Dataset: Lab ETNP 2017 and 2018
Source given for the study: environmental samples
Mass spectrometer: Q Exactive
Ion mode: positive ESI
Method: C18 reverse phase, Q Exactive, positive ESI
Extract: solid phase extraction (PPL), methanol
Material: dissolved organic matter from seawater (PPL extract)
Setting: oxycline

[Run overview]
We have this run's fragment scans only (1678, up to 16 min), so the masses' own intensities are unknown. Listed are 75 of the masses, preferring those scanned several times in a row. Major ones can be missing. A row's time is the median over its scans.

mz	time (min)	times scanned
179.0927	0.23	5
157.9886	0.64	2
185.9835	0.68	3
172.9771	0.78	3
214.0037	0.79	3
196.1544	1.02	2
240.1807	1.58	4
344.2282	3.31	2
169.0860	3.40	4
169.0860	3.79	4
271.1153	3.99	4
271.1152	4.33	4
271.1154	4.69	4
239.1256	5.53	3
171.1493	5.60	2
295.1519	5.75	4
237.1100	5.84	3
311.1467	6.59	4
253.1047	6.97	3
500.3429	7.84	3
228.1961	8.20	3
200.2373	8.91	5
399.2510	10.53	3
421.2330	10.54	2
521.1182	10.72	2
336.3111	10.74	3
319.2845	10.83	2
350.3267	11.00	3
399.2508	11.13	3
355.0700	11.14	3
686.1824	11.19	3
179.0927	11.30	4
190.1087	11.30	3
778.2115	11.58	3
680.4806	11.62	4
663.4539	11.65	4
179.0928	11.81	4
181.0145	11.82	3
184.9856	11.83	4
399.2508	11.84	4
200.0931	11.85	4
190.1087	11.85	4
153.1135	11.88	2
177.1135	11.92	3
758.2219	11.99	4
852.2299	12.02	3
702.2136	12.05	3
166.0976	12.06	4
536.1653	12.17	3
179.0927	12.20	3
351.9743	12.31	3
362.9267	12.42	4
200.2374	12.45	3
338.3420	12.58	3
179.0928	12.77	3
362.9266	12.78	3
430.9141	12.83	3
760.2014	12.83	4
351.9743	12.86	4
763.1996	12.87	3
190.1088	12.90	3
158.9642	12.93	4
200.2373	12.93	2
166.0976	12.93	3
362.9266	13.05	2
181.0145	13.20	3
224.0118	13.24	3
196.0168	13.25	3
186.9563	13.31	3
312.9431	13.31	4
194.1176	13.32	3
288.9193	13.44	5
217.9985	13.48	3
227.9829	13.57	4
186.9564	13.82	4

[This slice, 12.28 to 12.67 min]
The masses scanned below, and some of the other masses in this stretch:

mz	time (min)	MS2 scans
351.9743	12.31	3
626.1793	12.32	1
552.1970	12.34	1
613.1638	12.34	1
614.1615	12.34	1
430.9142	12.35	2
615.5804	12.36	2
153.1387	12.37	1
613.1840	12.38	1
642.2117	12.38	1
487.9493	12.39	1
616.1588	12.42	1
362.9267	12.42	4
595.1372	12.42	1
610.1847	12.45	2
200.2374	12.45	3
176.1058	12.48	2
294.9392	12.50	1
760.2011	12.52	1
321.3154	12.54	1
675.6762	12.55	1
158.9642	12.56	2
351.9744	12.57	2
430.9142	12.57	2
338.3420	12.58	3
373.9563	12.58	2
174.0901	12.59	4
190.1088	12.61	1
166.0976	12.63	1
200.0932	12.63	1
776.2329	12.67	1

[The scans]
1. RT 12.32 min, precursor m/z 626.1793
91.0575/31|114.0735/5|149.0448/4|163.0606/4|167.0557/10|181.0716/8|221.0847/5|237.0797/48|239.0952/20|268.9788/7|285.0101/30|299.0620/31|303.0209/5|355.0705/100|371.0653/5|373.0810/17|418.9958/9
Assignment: Reads as siloxane background ion. (p = 0.95)

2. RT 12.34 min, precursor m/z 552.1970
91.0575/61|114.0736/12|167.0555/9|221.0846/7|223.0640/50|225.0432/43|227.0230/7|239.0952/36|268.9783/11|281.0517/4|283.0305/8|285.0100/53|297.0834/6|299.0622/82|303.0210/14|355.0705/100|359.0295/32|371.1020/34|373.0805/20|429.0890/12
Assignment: Reads as siloxane background ion. (p = 0.95)

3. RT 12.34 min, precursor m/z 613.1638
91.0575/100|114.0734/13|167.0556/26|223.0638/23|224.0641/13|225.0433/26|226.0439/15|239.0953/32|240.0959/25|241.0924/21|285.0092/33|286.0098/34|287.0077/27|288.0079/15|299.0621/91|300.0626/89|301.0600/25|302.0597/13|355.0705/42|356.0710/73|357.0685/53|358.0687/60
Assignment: No formula scored well. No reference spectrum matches.

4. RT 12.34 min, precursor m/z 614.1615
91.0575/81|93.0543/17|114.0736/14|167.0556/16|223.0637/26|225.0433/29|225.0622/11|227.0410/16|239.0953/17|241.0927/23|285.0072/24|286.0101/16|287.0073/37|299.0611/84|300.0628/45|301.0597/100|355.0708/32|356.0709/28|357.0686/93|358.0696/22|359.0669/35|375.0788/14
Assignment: No formula scored well. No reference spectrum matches.

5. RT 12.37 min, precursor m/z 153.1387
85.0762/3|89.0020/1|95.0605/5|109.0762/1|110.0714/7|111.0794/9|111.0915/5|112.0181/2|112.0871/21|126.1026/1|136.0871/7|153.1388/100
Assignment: Ion formula probably C9H17N2+. This spectrum alone may not be enough to confirm it.

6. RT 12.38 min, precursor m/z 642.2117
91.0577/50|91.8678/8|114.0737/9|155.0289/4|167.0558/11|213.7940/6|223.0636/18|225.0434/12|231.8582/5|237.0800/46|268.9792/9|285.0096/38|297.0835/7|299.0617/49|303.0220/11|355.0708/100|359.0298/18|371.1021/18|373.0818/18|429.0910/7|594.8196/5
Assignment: Reads as siloxane background ion. (p = 0.95)

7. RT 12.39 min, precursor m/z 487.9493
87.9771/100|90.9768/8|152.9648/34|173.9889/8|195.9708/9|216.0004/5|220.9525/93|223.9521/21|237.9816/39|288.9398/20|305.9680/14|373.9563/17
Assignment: Reads as inorganic or metal-containing ion. (p = 0.80)

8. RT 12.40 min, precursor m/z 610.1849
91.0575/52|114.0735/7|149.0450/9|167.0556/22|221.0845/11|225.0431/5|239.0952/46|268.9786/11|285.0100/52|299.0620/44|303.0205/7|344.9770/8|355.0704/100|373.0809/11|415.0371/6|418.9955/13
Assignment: Reads as siloxane background ion. (p = 0.95)

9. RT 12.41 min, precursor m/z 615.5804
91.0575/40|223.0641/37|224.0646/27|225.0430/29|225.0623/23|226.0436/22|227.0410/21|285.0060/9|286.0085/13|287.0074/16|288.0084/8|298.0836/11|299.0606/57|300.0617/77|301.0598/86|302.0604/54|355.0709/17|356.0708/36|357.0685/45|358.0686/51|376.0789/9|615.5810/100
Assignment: Ion formula C38H76N2NaO2+; adduct and structure open. This ion alone may not settle the call.

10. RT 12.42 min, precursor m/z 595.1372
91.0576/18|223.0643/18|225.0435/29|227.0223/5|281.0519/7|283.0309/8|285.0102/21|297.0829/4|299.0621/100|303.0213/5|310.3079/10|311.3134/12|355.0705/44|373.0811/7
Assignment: Reads as siloxane background ion. (p = 0.95)

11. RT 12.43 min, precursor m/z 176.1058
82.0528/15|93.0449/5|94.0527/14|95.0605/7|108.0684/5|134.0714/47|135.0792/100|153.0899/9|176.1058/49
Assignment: No formula scored well. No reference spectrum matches.

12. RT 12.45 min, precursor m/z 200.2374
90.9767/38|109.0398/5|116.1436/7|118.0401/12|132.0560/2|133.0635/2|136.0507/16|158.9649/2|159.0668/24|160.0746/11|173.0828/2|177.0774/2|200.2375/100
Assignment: No formula scored well. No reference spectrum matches.

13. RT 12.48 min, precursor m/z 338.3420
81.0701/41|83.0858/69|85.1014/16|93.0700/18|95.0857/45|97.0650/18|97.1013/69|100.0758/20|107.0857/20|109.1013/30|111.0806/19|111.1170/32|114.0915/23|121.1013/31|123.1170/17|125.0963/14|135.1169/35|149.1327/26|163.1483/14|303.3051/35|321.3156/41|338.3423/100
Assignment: C22H44NO+; most likely C22H43NO as [M+H]+. No structure assigned. (p = 0.98). Class: Fatty Acyls.
Peak assignments:
81.0701 C6H9+
83.0858 C6H11+
85.1014 C6H13+
93.0700 C7H9+
95.0857 C7H11+
97.0650 C6H9O+
97.1013 C7H13+
100.0758 C5H10NO+
107.0857 C8H11+
109.1013 C8H13+
111.0806 C7H11O+
111.1170 C8H15+
114.0915 C6H12NO+
121.1013 C9H13+
123.1170 C9H15+
125.0963 C8H13O+
135.1169 C10H15+
149.1327 C11H17+
163.1483 C12H19+
303.3051 C22H39+ loss of H2O + NH3
321.3156 C22H41O+ loss of NH3
338.3423 precursor

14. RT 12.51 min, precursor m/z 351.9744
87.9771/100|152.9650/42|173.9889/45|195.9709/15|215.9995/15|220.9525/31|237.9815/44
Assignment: Reads as inorganic or metal-containing ion. (p = 0.80)

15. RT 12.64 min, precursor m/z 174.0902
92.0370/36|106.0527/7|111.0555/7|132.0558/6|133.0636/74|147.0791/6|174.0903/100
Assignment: No formula scored well. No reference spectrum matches.

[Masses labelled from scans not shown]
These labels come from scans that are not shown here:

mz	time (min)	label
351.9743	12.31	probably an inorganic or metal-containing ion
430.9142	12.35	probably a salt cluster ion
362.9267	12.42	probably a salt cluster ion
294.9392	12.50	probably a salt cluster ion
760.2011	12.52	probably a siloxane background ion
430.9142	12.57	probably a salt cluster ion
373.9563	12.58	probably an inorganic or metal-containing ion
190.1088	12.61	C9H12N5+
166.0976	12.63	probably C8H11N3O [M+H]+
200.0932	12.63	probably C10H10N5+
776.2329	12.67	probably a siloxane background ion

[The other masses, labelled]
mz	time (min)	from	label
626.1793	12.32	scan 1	probably a siloxane background ion
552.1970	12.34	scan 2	probably a siloxane background ion
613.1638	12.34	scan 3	unlabelled
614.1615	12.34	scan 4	unlabelled
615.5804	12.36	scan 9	probably C38H76N2NaO2+
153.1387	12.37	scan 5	tentatively C9H17N2+
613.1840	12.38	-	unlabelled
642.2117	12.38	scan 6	probably a siloxane background ion
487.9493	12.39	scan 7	probably an inorganic or metal-containing ion
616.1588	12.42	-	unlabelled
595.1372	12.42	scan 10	probably a siloxane background ion
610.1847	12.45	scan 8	probably a siloxane background ion
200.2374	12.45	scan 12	unlabelled
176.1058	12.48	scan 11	unlabelled
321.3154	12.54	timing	probably [M+H-NH3]+ of the molecule that gives 338.3420 (C22H43NO)
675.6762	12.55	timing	probably [2M+H]+ of the molecule that gives 338.3420 (C22H43NO)
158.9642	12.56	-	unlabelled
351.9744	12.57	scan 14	probably an inorganic or metal-containing ion
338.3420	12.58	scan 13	probably C22H43NO [M+H]+
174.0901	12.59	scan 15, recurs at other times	unlabelled (perhaps background, or a peak's tail)

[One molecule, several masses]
- At 12.58 min, 3 masses probably come from one molecule, C22H43NO: 338.3420 [M+H]+, 675.6762 [2M+H]+ and 321.3154 [M+H-NH3]+.